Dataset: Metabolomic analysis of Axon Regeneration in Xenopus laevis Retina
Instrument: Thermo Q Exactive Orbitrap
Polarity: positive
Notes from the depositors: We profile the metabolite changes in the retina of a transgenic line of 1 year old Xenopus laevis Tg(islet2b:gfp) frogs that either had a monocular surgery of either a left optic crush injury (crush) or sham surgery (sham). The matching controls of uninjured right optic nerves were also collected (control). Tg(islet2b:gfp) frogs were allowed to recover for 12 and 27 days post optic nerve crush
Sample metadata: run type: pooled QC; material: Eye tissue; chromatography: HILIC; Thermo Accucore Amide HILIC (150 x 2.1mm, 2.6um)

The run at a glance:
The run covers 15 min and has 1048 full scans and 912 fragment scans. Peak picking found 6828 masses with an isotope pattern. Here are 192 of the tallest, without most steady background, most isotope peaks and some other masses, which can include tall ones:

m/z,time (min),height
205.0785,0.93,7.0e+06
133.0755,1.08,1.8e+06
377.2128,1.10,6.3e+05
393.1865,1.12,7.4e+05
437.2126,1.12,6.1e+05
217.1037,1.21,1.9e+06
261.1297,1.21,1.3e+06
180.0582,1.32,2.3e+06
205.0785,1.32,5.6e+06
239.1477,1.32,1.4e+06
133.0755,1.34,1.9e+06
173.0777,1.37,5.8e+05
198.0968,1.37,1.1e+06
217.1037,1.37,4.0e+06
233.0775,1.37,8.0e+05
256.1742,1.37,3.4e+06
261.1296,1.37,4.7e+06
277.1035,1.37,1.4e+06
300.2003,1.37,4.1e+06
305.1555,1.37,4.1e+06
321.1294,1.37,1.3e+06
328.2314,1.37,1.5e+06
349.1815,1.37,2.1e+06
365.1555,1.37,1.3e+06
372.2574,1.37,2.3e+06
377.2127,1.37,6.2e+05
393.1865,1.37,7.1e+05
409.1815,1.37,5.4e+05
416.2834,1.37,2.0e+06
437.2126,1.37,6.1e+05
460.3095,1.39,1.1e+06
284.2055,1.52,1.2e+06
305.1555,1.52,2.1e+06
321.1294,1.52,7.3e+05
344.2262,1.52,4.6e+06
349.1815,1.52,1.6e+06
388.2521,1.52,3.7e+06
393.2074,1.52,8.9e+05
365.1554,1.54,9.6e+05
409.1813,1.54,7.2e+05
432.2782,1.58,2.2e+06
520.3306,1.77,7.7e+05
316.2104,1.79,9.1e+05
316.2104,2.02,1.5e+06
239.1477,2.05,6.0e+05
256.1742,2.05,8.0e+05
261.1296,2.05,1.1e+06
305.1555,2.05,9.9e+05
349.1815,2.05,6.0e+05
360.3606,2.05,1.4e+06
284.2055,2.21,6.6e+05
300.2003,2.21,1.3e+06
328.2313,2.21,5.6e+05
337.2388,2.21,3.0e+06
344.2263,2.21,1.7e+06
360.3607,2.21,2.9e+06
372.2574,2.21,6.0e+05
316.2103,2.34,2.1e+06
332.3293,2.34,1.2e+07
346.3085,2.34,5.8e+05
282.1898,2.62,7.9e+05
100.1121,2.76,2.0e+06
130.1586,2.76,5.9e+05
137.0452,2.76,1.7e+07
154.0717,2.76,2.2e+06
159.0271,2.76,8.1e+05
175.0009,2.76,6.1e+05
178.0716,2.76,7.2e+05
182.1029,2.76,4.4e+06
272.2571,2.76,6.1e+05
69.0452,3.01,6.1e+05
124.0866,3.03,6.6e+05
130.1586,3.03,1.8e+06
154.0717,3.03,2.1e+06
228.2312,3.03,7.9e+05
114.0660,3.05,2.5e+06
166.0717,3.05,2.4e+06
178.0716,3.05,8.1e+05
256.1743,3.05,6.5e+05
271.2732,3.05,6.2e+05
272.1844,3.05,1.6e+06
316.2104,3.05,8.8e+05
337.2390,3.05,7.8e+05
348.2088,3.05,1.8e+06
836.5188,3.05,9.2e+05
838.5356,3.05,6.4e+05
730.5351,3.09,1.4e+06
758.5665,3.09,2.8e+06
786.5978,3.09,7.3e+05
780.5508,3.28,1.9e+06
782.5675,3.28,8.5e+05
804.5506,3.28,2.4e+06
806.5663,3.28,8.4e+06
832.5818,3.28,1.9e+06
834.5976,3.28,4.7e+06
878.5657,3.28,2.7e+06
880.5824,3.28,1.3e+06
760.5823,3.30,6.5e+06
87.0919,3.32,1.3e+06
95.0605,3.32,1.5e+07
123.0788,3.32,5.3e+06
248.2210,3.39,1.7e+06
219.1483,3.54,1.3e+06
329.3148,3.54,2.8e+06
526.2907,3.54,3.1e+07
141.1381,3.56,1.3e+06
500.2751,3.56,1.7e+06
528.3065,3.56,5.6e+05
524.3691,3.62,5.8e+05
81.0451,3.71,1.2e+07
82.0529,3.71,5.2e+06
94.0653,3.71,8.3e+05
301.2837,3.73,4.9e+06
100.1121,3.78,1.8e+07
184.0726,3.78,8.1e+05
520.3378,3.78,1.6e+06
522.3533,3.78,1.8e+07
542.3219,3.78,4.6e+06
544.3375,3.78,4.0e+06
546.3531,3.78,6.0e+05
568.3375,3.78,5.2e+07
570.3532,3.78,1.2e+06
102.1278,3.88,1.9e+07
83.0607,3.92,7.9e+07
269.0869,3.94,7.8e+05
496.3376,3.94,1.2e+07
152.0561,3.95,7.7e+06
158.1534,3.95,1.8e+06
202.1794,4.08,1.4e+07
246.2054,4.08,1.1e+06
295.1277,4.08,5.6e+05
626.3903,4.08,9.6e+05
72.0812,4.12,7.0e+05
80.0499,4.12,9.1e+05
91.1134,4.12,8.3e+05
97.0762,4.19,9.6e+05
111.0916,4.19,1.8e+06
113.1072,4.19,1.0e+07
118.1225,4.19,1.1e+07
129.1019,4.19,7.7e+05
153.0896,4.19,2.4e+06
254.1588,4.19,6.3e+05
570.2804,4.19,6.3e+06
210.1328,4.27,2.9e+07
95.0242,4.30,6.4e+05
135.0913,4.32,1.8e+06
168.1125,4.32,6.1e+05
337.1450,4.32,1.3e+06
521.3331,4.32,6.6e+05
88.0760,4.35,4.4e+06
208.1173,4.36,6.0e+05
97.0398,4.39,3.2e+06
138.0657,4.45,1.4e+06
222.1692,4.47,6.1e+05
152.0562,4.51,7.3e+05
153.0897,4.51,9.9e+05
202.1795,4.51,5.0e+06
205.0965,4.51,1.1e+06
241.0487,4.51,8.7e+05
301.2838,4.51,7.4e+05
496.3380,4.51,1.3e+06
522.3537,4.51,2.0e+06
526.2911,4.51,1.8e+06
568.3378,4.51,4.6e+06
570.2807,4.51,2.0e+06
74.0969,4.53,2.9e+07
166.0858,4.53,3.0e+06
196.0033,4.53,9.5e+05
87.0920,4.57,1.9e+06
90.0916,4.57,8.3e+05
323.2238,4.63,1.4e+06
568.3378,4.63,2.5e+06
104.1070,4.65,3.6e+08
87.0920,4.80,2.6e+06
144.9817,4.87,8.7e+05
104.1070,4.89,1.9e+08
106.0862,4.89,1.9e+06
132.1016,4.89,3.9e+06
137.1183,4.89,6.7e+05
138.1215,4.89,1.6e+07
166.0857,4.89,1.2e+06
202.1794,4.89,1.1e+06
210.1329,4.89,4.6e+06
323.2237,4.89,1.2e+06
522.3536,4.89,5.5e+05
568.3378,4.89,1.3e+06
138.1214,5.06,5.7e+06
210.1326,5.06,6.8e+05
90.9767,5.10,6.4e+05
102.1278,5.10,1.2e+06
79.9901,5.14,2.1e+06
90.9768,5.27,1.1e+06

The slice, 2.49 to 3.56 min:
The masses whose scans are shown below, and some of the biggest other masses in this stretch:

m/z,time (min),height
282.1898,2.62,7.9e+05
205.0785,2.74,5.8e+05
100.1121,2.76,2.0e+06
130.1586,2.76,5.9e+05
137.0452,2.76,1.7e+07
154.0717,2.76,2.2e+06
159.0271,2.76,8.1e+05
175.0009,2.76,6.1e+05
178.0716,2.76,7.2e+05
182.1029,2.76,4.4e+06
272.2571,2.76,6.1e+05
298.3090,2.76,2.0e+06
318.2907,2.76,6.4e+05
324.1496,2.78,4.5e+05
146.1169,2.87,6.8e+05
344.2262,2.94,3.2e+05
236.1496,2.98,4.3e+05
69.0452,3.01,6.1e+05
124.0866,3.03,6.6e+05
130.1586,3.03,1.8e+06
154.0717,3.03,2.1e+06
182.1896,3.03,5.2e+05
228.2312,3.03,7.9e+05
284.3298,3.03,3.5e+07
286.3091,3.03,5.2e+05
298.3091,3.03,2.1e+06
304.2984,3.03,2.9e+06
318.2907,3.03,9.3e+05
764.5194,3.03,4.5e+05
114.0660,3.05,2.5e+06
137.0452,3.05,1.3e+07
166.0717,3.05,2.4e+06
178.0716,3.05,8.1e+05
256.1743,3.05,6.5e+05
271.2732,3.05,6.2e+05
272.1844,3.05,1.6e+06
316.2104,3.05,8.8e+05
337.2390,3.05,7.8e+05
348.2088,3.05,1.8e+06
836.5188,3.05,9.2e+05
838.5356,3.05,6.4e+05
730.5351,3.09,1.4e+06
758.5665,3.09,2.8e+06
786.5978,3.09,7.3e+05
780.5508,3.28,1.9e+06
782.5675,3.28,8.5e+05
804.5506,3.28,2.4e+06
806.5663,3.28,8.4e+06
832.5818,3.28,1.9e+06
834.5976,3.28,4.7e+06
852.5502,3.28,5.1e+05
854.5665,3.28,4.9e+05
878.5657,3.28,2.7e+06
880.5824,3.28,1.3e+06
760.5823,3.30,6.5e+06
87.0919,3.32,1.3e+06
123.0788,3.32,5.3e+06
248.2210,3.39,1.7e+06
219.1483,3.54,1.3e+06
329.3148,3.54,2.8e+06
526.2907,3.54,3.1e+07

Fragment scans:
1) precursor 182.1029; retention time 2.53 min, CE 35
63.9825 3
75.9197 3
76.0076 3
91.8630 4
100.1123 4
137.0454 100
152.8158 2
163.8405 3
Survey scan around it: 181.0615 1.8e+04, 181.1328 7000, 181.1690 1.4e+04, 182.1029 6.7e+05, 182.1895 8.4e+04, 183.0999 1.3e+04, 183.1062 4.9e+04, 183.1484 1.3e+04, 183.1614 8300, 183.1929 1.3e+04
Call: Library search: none. No confident formula. Mass differences fit C2H7N to 137.0454. By mass alone: 137.0454 C5H5N4O+.

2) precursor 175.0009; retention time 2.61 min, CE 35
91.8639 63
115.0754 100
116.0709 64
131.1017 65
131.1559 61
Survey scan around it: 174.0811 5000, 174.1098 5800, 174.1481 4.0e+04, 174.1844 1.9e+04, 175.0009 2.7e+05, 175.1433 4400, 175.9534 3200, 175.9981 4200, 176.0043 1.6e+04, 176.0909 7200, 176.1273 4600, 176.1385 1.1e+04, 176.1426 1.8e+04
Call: Composition C5H4KN4O+; not identified further. Another ion of the same compound would help confirm this. Much of the strong signal is not assigned to this ion.

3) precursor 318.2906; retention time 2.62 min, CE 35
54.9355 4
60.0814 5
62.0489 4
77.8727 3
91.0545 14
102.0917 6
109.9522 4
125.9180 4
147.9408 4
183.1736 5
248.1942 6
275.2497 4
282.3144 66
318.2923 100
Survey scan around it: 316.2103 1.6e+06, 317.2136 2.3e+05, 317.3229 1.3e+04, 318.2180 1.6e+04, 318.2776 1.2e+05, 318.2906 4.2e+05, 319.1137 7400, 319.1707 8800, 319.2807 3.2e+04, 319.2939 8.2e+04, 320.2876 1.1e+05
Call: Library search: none. No confident formula. Mass differences fit HCl to 282.3144. By mass alone: 102.0917 C5H12NO+, 91.0545 C7H7+.

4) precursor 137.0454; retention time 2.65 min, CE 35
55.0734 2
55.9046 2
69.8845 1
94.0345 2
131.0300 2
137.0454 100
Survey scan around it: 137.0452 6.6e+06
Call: Appears at about the same time as scan 2, and the two masses fit one molecule, C5H4N4O, as [M+K]+ there and [M+H]+ here. That would make the ion C5H5N4O+.

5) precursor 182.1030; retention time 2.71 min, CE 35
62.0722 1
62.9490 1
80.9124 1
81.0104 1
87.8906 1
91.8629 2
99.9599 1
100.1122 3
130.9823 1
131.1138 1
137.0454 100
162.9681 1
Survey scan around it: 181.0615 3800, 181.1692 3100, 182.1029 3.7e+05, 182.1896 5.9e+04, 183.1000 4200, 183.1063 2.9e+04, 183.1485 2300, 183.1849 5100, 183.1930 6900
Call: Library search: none. No confident formula. Mass differences fit C2H7N to 137.0454. By mass alone: 137.0454 C5H5N4O+.

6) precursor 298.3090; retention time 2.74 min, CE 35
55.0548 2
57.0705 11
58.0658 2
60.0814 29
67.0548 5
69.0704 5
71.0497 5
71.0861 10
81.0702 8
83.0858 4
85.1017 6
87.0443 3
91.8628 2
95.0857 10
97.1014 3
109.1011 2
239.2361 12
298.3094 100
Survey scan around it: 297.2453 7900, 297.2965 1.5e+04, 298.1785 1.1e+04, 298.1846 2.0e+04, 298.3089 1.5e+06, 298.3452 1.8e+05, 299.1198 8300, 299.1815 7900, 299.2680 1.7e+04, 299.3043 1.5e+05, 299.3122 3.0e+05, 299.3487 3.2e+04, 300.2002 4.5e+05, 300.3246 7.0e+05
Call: Ion C19H40NO+, likely [M]+ of C19H40NO; structure open.
Chance of each structure for C19H40NO [M]+: CCCCCCCCCCCCC(=O)CCC[N+](C)(C)C (in silico) 15%; trimethyl(5-oxohexadecyl)azanium, CCCCCCCCCCCC(=O)CCCC[N+](C)(C)C 5%; none of these 80%
Peak assignments: m/z 298.3094 precursor; m/z 239.2361 C16H31O+; m/z 109.1011 C8H13+; m/z 97.1014 C7H13+; m/z 95.0857 C7H11+; m/z 85.1017 C6H13+; m/z 83.0858 C6H11+; m/z 81.0702 C6H9+; m/z 71.0861 C5H11+; m/z 71.0497 C4H7O+; m/z 69.0704 C5H9+; m/z 67.0548 C5H7+; m/z 60.0814 C3H10N+; m/z 58.0658 C3H8N+; m/z 57.0705 C4H9+; m/z 55.0548 C4H7+

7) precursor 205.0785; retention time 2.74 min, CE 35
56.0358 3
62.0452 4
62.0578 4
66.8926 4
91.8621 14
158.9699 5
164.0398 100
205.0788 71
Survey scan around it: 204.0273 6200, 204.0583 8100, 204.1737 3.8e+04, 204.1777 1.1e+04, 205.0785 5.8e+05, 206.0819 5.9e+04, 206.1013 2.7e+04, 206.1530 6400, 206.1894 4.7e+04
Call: Composition C11H13N2S+; not identified further. A better scan would help confirm this.
Peak assignments: m/z 205.0788 precursor; m/z 164.0398 C8H8N2S+•

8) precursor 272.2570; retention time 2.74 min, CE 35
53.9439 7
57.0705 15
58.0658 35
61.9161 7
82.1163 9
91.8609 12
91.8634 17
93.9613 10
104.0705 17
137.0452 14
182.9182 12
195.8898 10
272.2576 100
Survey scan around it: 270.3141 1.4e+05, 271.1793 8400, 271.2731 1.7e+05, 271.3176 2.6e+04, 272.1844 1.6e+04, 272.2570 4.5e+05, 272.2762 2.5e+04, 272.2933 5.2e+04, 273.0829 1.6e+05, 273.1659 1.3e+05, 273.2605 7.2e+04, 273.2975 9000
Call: Tentative composition C16H34NO2+.

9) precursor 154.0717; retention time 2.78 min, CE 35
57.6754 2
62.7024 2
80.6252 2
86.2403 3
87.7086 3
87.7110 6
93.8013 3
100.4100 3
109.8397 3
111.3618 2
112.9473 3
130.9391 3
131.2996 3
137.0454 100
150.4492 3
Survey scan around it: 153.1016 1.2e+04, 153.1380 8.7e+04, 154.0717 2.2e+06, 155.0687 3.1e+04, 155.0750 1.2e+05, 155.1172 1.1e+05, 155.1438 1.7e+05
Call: Comes out with scan 2, and together they fit one molecule, C5H4N4O, as [M+K]+ there and [M+NH4]+ here. That would make the ion C5H8N5O+.
Chance of each structure for C5H7N5O [M+H]+: Hydracarbazine, NNc1ccc(C(N)=O)nn1 35%; none of these 65%
Peak assignments: m/z 137.0454 C5H5N4O+

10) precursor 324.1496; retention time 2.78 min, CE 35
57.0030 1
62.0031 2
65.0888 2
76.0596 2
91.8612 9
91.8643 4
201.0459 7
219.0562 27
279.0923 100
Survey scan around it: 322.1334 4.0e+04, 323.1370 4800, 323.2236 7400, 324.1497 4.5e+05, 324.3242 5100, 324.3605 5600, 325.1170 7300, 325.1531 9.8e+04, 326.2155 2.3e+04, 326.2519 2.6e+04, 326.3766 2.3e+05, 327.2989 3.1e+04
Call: Tentative composition C20H23NOP+.
Peak assignments: m/z 279.0923 C18H16OP+; m/z 201.0459 C12H10OP+

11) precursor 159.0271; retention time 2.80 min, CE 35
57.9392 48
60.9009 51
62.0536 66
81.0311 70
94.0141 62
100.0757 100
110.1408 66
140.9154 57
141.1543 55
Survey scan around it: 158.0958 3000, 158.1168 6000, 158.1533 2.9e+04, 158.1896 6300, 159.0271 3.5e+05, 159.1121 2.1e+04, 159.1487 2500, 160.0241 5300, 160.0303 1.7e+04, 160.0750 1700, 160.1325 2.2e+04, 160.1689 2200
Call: Appears at about the same time as scan 2, and together they fit one molecule, C5H4N4O, as [M+K]+ there and [M+Na]+ here. The ion is then C5H4N4NaO+.

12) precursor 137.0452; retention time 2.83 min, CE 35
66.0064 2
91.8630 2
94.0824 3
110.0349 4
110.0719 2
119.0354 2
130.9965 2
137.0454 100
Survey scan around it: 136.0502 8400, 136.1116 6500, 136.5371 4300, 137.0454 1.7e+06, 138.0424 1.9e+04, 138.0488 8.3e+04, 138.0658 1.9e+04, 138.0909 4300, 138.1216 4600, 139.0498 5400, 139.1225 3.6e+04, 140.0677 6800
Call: Tentatively Allopurinol, Oc1ncnc2n[nH]cc12 (C5H4N4O, [M+H]+).

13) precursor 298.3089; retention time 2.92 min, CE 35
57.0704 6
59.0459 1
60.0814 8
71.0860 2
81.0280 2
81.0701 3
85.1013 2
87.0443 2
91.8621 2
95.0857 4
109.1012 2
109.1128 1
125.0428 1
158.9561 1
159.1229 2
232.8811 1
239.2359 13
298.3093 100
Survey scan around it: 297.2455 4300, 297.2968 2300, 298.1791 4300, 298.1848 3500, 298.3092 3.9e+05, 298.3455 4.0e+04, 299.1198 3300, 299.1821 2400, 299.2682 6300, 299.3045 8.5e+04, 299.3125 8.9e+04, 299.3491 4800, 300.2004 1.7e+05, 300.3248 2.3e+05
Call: Ion C19H40NO+, likely [M]+ of C19H40NO; structure open.
Chance of each structure for C19H40NO [M]+: CCCCCCCCCCCCC(=O)CCC[N+](C)(C)C (in silico) 15%; trimethyl(5-oxohexadecyl)azanium, CCCCCCCCCCCC(=O)CCCC[N+](C)(C)C 5%; none of these 80%
Peak assignments: m/z 298.3093 precursor; m/z 239.2359 C16H31O+; m/z 109.1012 C8H13+; m/z 95.0857 C7H11+; m/z 85.1013 C6H13+; m/z 81.0701 C6H9+; m/z 71.0860 C5H11+; m/z 60.0814 C3H10N+; m/z 57.0704 C4H9+

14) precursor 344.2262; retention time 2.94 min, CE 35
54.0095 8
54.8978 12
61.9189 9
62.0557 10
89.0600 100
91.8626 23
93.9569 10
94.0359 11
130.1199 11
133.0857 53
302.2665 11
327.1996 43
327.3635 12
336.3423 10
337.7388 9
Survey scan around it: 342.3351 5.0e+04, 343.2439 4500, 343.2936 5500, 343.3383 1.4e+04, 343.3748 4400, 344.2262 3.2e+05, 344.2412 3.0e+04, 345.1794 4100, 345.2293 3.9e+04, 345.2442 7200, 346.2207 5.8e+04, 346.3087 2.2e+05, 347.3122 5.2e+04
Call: Tentatively heptaethylene glycol, OCCOCCOCCOCCOCCOCCOCCO (C14H30O8, [M+NH4]+).
Chance of each structure for C14H30O8 [M+NH4]+: heptaethylene glycol, OCCOCCOCCOCCOCCOCCOCCO 67%; none of these 33%
Peak assignments: m/z 133.0857 C6H13O3+; m/z 89.0600 C4H9O2+

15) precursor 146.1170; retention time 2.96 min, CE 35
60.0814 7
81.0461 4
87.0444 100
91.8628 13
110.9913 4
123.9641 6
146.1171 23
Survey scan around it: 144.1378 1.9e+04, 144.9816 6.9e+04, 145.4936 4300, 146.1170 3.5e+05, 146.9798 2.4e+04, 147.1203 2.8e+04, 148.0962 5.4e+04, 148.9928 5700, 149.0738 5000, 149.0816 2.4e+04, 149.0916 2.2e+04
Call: [M]+ of C7H16NO2; a weak lead is Acetylcholine, CC(=O)OCC[N+](C)(C)C or something close to it.
Chance of each structure for C7H16NO2 [M]+: Acetylcholine, CC(=O)OCC[N+](C)(C)C 35%; Deoxycarnitine, C[N+](C)(C)CCCC(=O)O 5%; none of these 60%
Peak assignments: m/z 146.1171 precursor; m/z 87.0444 C4H7O2+; m/z 60.0814 C3H10N+

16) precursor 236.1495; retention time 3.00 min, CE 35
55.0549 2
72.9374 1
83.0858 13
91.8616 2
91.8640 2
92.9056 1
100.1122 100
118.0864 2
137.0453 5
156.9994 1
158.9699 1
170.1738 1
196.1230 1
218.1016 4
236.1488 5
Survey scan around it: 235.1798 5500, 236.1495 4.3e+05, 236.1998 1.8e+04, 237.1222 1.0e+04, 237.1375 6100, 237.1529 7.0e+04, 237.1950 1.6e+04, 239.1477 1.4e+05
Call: Ion C11H18N5O+, likely [M+H]+ of C11H17N5O; structure open.
Chance of each structure for C11H17N5O [M+H]+: NCCCCCCOc1ncnc2nc[nH]c12 (in silico) 11%; NCCCCCCn1cnc2c(=O)[nH]cnc21 (in silico) 8%; none of these 81%
Peak assignments: m/z 236.1488 precursor; m/z 137.0453 C5H5N4O+; m/z 100.1122 C6H14N+; m/z 83.0858 C6H11+

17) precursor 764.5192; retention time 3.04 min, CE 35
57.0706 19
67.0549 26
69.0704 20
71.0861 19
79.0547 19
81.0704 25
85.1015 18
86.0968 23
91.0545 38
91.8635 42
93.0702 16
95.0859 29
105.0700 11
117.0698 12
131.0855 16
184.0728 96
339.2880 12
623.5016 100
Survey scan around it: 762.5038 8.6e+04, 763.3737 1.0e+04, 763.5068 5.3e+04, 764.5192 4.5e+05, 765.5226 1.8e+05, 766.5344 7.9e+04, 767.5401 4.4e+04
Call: Tentative composition C43H75NO8P+. Likely class: Glycerophospholipids.
Peak assignments: m/z 184.0728 C5H15NO4P+; m/z 131.0855 C10H11+; m/z 117.0698 C9H9+; m/z 105.0700 C8H9+; m/z 95.0859 C7H11+; m/z 93.0702 C7H9+; m/z 91.0545 C7H7+; m/z 86.0968 C5H12N+; m/z 85.1015 C6H13+; m/z 81.0704 C6H9+; m/z 79.0547 C6H7+; m/z 71.0861 C5H11+; m/z 69.0704 C5H9+; m/z 67.0549 C5H7+; m/z 57.0706 C4H9+

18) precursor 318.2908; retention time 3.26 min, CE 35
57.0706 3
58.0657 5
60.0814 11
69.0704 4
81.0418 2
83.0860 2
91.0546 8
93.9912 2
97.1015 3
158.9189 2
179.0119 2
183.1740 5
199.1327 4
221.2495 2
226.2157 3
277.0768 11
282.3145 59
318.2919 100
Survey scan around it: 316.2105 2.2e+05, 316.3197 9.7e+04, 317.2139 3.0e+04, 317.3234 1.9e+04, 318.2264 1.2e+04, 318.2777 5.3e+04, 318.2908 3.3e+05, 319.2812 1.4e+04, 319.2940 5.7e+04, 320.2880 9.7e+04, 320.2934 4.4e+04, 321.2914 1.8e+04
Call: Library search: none. Ranked ion formulas (unconfirmed): C19H41ClN+ 0.11. Mass differences fit HCl to 282.3145. By mass alone: 97.1015 C7H13+.

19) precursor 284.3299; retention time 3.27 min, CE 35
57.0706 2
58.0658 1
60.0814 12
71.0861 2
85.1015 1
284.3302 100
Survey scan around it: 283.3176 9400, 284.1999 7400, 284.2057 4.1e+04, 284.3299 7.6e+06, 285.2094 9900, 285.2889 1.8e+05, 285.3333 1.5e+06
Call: Ion C19H42N+, likely [M]+ of C19H42N; structure open.
Chance of each structure for C19H42N [M]+: cetrimonium, CCCCCCCCCCCCCCCC[N+](C)(C)C 14%; none of these 86%
Peak assignments: m/z 284.3302 precursor; m/z 85.1015 C6H13+; m/z 71.0861 C5H11+; m/z 60.0814 C3H10N+; m/z 58.0658 C3H8N+; m/z 57.0706 C4H9+

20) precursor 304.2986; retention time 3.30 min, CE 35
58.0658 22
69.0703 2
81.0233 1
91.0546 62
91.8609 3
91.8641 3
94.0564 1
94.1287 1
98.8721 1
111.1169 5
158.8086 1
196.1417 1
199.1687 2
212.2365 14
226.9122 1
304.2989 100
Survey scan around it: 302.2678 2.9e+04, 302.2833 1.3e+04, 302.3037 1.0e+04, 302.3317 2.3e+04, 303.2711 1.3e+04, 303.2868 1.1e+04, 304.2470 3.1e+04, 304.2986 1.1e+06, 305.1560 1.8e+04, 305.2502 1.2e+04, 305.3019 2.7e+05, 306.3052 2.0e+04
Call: [M]+ of C21H38N: Benzododecinium, CCCCCCCCCCCC[N+](C)(C)Cc1ccccc1, or an isomer much like it. Likely class: Benzene and substituted derivatives.
Peak assignments: m/z 304.2989 precursor; m/z 212.2365 C14H30N+; m/z 111.1169 C8H15+; m/z 91.0546 C7H7+; m/z 58.0658 C3H8N+

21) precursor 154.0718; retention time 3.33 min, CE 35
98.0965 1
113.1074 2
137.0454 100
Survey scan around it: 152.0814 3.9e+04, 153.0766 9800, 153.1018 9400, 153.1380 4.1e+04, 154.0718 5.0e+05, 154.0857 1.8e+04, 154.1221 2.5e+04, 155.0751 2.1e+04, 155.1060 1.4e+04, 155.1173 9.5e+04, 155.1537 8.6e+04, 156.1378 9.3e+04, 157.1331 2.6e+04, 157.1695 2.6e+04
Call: This mass peaks at the same time as that of scan 12, and the two masses fit one molecule, C5H4N4O, as [M+H]+ there and [M+NH4]+ here. The ion is then C5H8N5O+.
Chance of each structure: 2-amino-1,2,3,8-tetrahydropurin-6-one, NC1NC(=O)C2=NCN=C2N1 as [M+H]+ 13%; Hypoxanthine, Oc1ncnc2nc[nH]c12 as [M+NH4]+ 7%; none of these 80%
Peak assignments: m/z 137.0454 C5H5N4O+

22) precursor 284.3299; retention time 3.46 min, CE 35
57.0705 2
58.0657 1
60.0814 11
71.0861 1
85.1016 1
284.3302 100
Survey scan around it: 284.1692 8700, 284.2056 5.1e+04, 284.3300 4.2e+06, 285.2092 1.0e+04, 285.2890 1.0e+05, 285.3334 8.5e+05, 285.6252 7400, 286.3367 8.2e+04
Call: Ion C19H42N+, likely [M]+ of C19H42N; structure open.
Chance of each structure for C19H42N [M]+: cetrimonium, CCCCCCCCCCCCCCCC[N+](C)(C)C 14%; none of these 86%
Peak assignments: m/z 284.3302 precursor; m/z 85.1016 C6H13+; m/z 71.0861 C5H11+; m/z 60.0814 C3H10N+; m/z 58.0657 C3H8N+; m/z 57.0705 C4H9+

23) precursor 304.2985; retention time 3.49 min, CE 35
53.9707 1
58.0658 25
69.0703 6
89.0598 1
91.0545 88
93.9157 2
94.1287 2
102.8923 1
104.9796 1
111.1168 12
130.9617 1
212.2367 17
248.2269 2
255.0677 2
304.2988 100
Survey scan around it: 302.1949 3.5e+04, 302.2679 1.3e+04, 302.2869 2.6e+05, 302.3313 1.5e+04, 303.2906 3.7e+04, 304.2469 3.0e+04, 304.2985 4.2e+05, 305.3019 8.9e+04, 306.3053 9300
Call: [M]+ of C21H38N: Benzododecinium, CCCCCCCCCCCC[N+](C)(C)Cc1ccccc1, or an isomer much like it.
Peak assignments: m/z 304.2988 precursor; m/z 212.2367 C14H30N+; m/z 111.1168 C8H15+; m/z 91.0545 C7H7+; m/z 69.0703 C5H9+; m/z 58.0658 C3H8N+

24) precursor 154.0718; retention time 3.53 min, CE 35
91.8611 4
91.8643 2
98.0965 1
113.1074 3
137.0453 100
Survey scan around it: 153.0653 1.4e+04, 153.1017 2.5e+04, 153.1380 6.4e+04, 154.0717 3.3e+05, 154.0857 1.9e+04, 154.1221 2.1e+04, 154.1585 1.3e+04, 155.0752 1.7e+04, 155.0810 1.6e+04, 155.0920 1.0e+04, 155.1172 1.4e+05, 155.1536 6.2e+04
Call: This mass peaks at the same time as that of scan 12, and together they fit one molecule, C5H4N4O, as [M+H]+ there and [M+NH4]+ here. The ion is then C5H8N5O+.
Chance of each structure: 2-amino-1,2,3,8-tetrahydropurin-6-one, NC1NC(=O)C2=NCN=C2N1 as [M+H]+ 13%; Hypoxanthine, Oc1ncnc2nc[nH]c12 as [M+NH4]+ 7%; none of these 80%
Peak assignments: m/z 137.0453 C5H5N4O+

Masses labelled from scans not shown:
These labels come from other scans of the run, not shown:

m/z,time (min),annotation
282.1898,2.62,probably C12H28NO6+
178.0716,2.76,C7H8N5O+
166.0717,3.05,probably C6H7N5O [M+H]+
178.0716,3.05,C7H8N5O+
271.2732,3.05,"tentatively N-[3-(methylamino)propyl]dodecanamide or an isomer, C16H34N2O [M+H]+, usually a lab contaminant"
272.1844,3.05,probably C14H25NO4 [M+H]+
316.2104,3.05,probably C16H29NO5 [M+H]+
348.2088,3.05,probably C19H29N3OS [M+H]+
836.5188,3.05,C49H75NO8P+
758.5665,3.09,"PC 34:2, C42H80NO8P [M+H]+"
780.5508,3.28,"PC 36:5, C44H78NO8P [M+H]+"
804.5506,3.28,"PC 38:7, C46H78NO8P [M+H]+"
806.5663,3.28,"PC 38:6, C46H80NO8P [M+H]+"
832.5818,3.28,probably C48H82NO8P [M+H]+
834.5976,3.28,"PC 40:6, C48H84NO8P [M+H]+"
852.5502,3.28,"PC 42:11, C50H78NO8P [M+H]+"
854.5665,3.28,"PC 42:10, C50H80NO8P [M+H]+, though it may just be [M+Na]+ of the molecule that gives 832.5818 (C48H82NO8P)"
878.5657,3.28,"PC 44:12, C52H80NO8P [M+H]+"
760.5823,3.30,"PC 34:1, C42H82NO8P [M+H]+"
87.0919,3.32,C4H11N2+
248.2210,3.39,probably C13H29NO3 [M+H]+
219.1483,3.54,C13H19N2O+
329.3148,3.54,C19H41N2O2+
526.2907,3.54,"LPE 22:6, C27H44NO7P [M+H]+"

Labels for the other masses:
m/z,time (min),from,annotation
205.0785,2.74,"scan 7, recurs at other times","probably C11H13N2S+ (perhaps background, or a peak's tail)"
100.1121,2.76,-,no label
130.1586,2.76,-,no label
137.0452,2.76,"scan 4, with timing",probably [M+H-NH3]+ of the molecule that gives 154.0717 (C5H7N5O)
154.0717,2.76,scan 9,probably C5H7N5O [M+H]+
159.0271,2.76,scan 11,"probably C5H4N4NaO+ (the spectrum may be mixed), which with 175.0009 fits [M+Na]+ of C5H4N4O"
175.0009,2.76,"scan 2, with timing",probably [M+K]+ of the molecule that gives 159.0271 (C5H4N4O)
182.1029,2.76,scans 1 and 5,no label
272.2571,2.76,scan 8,tentatively C16H34NO2+
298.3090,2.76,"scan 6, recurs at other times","probably C19H40NO [M]+ (perhaps background, or a peak's tail)"
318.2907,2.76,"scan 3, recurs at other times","no label (perhaps background, or a peak's tail)"
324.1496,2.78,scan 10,tentatively C20H23NOP+
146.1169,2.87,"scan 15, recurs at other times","tentatively Acetylcholine or an isomer, C7H16NO2 [M]+ (perhaps background, or a peak's tail)"
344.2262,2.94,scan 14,"tentatively heptaethylene glycol, C14H30O8 [M+NH4]+, usually a lab contaminant"
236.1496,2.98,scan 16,probably C11H17N5O [M+H]+
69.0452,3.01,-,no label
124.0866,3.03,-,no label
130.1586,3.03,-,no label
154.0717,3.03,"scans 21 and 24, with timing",probably [M+NH4]+ of the molecule that gives 137.0452 (tentatively Allopurinol)
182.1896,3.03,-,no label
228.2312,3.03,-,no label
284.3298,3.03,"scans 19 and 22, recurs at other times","probably C19H42N [M]+ (perhaps background, or a peak's tail)"
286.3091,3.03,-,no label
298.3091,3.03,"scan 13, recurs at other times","probably C19H40NO [M]+ (perhaps background, or a peak's tail)"
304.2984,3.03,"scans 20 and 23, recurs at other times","Benzododecinium or an isomer, C21H38N [M]+, usually a lab contaminant (perhaps background, or a peak's tail)"
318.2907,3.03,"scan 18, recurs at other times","no label (perhaps background, or a peak's tail)"
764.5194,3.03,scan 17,tentatively C43H75NO8P+
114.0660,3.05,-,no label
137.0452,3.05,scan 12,"tentatively Allopurinol, C5H4N4O [M+H]+"
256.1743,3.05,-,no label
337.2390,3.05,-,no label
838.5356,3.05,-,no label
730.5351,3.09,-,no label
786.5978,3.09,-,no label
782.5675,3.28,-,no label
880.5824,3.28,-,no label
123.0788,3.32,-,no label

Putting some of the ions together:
- At 2.76 min, 2 masses probably come from one molecule, C5H7N5O: 154.0717 [M+H]+ and 137.0452 [M+H-NH3]+.
- At 2.76 min, 2 masses probably come from one molecule, C5H4N4O: 159.0271 [M+Na]+ and 175.0009 [M+K]+.
- At 3.05 min, 2 masses probably come from one molecule, tentatively Allopurinol (C5H4N4O): 137.0452 [M+H]+ and 154.0717 [M+NH4]+.